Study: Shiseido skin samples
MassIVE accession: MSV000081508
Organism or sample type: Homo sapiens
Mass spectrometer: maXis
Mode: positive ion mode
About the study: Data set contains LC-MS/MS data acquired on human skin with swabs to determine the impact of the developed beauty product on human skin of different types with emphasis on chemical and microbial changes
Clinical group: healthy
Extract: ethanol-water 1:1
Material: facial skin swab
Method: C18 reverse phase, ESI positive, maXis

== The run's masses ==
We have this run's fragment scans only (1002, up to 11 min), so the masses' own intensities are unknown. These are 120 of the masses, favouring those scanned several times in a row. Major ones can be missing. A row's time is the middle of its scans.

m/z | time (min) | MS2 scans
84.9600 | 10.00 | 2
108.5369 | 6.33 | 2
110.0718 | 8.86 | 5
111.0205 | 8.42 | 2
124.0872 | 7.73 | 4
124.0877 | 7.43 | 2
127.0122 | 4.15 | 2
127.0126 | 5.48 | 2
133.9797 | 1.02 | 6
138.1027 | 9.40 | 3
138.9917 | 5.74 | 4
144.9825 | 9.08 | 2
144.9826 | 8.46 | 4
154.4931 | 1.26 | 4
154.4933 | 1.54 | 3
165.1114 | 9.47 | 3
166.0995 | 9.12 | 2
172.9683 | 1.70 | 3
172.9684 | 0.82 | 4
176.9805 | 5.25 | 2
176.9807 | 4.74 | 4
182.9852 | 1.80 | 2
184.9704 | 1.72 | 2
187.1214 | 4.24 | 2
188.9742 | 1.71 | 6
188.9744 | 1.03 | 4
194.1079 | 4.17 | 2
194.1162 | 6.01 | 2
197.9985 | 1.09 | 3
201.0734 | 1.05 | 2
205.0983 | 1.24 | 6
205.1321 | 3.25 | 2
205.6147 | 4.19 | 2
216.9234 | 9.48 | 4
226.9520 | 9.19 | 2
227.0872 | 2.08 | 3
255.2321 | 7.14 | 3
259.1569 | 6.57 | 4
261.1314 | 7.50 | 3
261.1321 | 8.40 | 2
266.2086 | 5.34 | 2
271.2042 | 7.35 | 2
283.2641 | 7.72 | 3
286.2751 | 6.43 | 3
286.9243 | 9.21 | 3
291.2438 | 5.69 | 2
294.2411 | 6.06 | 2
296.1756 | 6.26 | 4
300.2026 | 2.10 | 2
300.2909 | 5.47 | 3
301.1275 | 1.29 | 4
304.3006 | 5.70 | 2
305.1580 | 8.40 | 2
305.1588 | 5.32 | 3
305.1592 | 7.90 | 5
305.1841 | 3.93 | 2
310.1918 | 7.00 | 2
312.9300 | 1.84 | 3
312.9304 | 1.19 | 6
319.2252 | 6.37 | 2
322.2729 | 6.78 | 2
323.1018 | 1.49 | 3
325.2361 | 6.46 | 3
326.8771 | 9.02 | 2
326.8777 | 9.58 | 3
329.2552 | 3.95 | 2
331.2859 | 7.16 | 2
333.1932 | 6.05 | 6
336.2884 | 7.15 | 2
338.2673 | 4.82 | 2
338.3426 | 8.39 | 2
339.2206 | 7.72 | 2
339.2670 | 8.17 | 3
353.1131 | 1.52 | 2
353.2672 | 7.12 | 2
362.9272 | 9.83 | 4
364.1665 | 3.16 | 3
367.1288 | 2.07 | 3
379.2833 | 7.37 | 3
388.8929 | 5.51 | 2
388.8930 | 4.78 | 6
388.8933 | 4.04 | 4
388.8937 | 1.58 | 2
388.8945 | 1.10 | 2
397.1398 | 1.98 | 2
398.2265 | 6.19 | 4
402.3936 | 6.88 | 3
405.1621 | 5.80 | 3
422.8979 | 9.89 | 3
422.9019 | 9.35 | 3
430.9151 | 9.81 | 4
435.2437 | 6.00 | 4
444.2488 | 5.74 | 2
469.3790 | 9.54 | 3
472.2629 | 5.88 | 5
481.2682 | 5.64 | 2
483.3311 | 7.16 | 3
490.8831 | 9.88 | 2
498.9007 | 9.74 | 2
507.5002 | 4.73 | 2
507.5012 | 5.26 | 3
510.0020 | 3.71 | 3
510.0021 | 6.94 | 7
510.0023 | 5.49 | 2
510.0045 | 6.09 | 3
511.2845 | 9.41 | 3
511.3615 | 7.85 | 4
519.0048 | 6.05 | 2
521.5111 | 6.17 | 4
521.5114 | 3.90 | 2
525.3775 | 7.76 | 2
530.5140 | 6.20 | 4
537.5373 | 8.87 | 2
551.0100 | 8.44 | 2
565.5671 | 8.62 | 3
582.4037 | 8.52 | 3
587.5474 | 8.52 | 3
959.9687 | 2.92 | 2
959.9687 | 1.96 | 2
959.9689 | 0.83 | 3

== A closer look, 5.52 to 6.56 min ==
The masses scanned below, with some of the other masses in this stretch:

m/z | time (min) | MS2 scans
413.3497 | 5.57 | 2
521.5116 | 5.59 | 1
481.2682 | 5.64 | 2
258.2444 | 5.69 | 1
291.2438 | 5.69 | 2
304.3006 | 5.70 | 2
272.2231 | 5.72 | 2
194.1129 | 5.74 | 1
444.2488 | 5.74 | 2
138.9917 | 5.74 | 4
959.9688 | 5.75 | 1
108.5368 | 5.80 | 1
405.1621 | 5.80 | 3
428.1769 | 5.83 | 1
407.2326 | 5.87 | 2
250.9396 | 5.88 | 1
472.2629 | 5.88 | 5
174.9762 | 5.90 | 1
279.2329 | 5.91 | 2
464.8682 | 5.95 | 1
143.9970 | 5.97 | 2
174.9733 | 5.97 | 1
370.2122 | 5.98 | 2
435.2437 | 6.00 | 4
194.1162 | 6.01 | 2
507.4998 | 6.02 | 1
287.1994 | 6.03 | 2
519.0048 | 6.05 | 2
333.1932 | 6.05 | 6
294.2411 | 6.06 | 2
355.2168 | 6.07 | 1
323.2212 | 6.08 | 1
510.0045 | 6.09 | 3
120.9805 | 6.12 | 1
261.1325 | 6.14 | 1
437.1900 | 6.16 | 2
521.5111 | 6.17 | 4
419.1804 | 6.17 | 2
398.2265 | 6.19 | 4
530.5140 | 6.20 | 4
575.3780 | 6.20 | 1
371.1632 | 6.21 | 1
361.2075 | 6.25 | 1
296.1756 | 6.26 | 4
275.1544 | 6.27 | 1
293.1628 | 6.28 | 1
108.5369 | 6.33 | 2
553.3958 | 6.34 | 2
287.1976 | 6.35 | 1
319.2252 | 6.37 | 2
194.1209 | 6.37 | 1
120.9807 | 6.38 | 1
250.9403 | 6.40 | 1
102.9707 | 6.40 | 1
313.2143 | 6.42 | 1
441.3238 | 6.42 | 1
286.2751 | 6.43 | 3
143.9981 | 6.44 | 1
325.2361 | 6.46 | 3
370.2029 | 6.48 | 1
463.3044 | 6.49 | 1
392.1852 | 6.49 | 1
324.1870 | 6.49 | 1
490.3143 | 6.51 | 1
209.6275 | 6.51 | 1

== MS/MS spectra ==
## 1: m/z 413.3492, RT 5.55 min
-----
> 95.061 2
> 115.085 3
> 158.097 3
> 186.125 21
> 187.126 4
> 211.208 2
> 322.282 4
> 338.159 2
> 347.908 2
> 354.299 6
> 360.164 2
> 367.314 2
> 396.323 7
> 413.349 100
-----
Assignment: Precursor loses NH3 to 396.323. Tentative formulas, best first: C22H45N4O3+, score 0.88. The first would be C22H44N4O3 as [M+H]+. Assuming C22H45N4O3+: assigned ions: 396.323 C22H42N3O3+, 354.299 C21H40NO3+, 322.282 C19H36N3O+, 211.208 C14H27O+, 186.125 C8H16N3O2+, 158.097 C11H12N+, 115.085 C5H11N2O+, 95.061 C5H7N2+.

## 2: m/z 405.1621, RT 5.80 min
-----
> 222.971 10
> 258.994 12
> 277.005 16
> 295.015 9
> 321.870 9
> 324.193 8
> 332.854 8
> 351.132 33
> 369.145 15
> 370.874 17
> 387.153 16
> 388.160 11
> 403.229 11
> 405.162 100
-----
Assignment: Precursor loses H2O to 387.153, 3 H2O to 351.132.

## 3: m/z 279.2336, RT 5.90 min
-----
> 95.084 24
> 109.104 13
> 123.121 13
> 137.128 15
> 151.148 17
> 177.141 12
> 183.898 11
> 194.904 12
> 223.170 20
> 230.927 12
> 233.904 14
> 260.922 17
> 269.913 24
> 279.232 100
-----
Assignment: Ion formula probably C18H31O2+. A better scan would help confirm this.

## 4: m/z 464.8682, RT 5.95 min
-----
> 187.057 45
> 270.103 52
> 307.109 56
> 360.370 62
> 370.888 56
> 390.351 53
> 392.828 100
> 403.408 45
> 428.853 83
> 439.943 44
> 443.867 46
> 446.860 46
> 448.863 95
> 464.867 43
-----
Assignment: Precursor loses H2O to 446.860.

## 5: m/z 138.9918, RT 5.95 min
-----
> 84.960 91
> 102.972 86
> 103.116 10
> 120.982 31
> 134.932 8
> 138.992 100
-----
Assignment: Reads as calcium adduct ion (CaCH7O5+). Confidence 0.79.

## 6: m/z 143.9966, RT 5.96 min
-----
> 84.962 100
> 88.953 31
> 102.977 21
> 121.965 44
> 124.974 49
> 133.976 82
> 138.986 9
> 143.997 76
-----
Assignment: Reads as inorganic or metal-containing ion. Confidence 0.80.

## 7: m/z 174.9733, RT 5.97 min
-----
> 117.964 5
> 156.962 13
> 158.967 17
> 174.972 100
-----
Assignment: Reads as inorganic or metal-containing ion. A better scan would help confirm this. Confidence 0.78.

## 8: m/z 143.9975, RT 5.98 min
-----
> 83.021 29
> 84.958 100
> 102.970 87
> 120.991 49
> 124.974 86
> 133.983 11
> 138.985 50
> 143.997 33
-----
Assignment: Reads as inorganic or metal-containing ion. A better scan would help confirm this. Confidence 0.78.

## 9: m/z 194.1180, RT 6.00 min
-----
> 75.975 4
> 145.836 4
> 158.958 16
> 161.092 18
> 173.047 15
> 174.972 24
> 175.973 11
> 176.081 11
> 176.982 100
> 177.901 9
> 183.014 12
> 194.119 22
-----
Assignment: Ion formula probably C11H16NO2+. Some main peaks are unassigned, so the spectrum may be mixed.

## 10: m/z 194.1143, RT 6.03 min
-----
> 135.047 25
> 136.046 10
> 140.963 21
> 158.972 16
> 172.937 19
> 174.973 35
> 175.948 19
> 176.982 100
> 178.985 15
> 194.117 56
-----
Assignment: Reads as inorganic or metal-containing ion. A better scan would help confirm this. Confidence 0.66.

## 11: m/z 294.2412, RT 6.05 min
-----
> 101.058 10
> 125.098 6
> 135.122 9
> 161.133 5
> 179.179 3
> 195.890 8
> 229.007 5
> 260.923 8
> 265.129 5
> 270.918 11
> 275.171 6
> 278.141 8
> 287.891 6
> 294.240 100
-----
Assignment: Ion formula probably C18H32NO2+. A better scan would help confirm this.

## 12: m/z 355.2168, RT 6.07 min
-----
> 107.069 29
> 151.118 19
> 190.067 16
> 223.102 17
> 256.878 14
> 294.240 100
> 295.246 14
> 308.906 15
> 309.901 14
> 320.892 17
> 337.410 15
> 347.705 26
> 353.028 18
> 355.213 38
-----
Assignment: Ion formula probably C16H35O6S+. A better scan would help confirm this.

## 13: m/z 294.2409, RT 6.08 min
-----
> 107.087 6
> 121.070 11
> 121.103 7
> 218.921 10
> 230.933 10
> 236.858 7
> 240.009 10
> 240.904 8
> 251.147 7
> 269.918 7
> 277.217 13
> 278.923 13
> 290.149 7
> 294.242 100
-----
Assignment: Ion formula probably C18H32NO2+. A better scan would help confirm this.

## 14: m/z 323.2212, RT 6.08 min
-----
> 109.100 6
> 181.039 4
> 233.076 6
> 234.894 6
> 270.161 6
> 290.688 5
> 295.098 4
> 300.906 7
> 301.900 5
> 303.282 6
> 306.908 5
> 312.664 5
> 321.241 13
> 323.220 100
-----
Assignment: Ion formula probably C17H32NaO4+. This ion alone may not settle the call.

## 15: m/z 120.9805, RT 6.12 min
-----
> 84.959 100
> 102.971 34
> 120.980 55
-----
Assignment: Reads as calcium adduct ion (CaCH5O4+). A better scan would help confirm this. Confidence 0.79.

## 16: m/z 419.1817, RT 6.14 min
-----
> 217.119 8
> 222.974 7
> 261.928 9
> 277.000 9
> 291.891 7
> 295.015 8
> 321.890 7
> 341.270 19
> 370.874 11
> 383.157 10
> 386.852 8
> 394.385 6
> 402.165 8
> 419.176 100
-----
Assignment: Precursor loses 2 H2O to 383.157.

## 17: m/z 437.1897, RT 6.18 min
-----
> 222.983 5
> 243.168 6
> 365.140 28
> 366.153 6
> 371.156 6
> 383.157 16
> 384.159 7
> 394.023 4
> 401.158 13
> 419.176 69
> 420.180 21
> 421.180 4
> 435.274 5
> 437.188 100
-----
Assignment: Precursor loses H2O to 419.176, 3 H2O to 383.157.

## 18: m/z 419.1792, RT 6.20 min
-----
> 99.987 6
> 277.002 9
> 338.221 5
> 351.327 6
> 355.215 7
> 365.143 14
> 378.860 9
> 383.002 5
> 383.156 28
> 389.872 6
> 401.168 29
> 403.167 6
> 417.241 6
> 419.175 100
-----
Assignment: Precursor loses H2O to 401.168, 2 H2O to 383.156. Tentative formulas, best first: C25H27N2O2S+, score 0.11.

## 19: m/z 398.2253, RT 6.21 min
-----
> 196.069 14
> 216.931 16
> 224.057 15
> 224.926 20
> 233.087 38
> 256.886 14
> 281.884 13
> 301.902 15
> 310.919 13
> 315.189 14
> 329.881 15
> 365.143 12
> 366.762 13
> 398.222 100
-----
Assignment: Unknown.

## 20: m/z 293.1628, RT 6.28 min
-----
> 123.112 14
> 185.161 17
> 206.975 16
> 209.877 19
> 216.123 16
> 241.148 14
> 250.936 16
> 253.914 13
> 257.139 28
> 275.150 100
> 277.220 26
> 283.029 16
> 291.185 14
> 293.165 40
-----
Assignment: Precursor loses H2O to 275.150. Tentative formulas, best first: C14H21N4O3+, score 0.23.

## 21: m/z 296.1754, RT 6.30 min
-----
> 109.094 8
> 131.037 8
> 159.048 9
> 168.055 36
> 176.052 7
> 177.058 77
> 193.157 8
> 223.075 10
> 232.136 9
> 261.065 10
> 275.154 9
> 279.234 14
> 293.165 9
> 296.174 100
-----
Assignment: Tentative formulas, best first: C18H22N3O+, score 0.27.

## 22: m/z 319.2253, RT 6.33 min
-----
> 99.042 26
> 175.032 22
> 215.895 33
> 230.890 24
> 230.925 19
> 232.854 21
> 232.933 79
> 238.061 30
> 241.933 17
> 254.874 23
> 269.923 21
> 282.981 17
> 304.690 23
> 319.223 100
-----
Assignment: Ion formula C18H32NaO3+; adduct and structure open. This ion alone may not settle the call. Some main peaks are unassigned, so the spectrum may be mixed.

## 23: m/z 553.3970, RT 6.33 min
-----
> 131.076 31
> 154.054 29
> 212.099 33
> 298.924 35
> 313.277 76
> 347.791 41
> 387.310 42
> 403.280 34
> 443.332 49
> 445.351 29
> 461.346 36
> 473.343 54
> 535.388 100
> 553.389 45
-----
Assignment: Ion formula C28H57O10+; adduct and structure open. A better scan would help confirm this.

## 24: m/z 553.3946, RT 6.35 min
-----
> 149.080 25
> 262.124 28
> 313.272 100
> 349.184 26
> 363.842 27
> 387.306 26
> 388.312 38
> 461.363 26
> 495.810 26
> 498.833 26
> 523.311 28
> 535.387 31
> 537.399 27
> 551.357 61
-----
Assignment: Ion formula probably C28H57O10+. A better scan would help confirm this. Some main peaks are unassigned, so the spectrum may be mixed.

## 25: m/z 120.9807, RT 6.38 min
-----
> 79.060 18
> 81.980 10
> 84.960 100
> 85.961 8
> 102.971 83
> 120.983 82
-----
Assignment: Reads as inorganic or metal-containing ion. A better scan would help confirm this. Confidence 0.62.

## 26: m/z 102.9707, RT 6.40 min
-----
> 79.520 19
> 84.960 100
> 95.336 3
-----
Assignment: Reads as inorganic or metal-containing ion. A better scan would help confirm this. Confidence 0.78.

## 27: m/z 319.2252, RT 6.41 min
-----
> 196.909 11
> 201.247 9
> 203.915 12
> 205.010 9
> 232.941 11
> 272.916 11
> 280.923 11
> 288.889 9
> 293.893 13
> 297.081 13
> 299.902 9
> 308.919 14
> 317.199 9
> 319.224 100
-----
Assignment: Ion formula probably C18H32NaO3+. This ion alone may not settle the call.

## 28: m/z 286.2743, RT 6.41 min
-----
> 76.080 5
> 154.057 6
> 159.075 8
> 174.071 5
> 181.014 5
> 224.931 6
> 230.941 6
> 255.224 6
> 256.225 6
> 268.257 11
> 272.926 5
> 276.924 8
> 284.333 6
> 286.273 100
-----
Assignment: Ion formula probably C17H36NO2+. A better scan would help confirm this.

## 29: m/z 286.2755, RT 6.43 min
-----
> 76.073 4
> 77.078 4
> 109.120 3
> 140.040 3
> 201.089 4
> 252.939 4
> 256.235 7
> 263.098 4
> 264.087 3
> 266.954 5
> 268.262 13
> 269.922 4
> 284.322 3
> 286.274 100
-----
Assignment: Ion formula probably C17H36NO2+.

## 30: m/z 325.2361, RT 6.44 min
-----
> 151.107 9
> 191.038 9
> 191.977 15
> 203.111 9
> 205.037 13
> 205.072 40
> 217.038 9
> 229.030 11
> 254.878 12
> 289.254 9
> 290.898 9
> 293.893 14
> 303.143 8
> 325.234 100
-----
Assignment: Ion formula probably C17H34NaO4+. This ion alone may not settle the call.

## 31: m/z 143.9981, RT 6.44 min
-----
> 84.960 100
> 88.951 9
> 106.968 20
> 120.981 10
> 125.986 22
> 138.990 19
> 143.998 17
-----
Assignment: Reads as inorganic or metal-containing ion. Confidence 0.80.

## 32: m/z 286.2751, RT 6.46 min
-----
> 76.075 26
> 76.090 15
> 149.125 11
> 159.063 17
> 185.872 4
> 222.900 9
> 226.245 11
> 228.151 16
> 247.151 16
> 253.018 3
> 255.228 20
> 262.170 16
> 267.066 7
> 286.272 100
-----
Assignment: Ion formula probably C17H36NO2+.

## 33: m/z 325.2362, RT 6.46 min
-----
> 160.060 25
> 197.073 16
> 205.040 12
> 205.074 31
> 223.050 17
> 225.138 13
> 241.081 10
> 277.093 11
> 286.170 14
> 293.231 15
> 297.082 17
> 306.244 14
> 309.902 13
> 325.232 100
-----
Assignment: Ion formula C17H34NaO4+; adduct and structure open. This ion alone may not settle the call. Some main peaks are unassigned, so the spectrum may be mixed.

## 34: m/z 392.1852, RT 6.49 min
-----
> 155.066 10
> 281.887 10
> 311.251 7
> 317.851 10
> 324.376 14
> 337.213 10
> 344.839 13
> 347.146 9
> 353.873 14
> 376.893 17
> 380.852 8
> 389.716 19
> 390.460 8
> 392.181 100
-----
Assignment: Ion formula C22H27NNaO4+; adduct and structure open. This ion alone may not settle the call. Some main peaks are unassigned, so the spectrum may be mixed.

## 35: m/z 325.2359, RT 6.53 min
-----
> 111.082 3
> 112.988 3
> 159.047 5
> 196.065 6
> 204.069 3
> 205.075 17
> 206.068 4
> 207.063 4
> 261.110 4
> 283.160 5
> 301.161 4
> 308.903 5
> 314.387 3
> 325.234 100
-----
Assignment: Ion formula C17H34NaO4+; adduct and structure open. This ion alone may not settle the call.

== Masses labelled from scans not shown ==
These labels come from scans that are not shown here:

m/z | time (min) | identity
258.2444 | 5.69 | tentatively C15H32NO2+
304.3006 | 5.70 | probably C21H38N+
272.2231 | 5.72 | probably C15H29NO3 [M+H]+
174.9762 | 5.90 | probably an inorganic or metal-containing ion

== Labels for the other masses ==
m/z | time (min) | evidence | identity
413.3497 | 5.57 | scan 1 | unknown
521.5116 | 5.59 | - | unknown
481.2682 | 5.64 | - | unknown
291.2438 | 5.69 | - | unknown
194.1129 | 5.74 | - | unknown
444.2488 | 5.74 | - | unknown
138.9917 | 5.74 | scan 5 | probably a calcium adduct ion
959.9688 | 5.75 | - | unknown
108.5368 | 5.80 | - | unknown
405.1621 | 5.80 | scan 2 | unknown
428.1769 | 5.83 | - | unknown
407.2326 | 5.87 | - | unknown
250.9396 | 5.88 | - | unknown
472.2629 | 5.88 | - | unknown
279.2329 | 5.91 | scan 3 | tentatively C18H31O2+
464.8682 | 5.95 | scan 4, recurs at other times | unknown (perhaps background, or a peak's tail)
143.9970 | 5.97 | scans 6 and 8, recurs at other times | probably an inorganic or metal-containing ion (perhaps background, or a peak's tail)
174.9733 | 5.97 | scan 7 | probably an inorganic or metal-containing ion
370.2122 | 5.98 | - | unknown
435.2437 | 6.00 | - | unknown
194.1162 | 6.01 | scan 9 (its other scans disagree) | tentatively C11H16NO2+ (the spectrum may be mixed)
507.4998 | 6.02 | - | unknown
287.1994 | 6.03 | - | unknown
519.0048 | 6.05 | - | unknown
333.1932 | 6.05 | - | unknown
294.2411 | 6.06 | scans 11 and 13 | tentatively C18H32NO2+
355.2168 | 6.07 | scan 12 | tentatively C16H35O6S+
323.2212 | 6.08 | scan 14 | tentatively C17H32NaO4+
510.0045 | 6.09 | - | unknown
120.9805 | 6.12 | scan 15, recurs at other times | probably a calcium adduct ion (perhaps background, or a peak's tail)
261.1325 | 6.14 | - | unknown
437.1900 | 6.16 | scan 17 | unknown
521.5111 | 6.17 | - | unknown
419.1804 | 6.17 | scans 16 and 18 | unknown
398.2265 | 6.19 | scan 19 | unknown
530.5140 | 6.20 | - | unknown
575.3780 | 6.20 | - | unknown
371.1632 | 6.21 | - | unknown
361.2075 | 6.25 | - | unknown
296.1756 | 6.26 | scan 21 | unknown
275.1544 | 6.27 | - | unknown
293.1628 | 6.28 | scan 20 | unknown
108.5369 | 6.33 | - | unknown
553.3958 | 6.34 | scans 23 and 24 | probably C28H57O10+
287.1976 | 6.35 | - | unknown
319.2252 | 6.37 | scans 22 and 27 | probably C18H32NaO3+ (the spectrum may be mixed)
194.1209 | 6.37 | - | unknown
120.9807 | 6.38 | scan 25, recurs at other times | probably an inorganic or metal-containing ion (perhaps background, or a peak's tail)
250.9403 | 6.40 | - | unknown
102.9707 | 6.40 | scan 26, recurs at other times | probably an inorganic or metal-containing ion (perhaps background, or a peak's tail)
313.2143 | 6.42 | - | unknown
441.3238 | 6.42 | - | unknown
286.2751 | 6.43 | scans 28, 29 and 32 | tentatively C17H36NO2+
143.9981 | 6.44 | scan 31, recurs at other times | probably an inorganic or metal-containing ion (perhaps background, or a peak's tail)
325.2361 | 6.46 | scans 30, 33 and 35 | tentatively C17H34NaO4+
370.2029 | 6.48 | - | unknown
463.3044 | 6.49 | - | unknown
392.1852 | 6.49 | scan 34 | probably C22H27NNaO4+ (the spectrum may be mixed)
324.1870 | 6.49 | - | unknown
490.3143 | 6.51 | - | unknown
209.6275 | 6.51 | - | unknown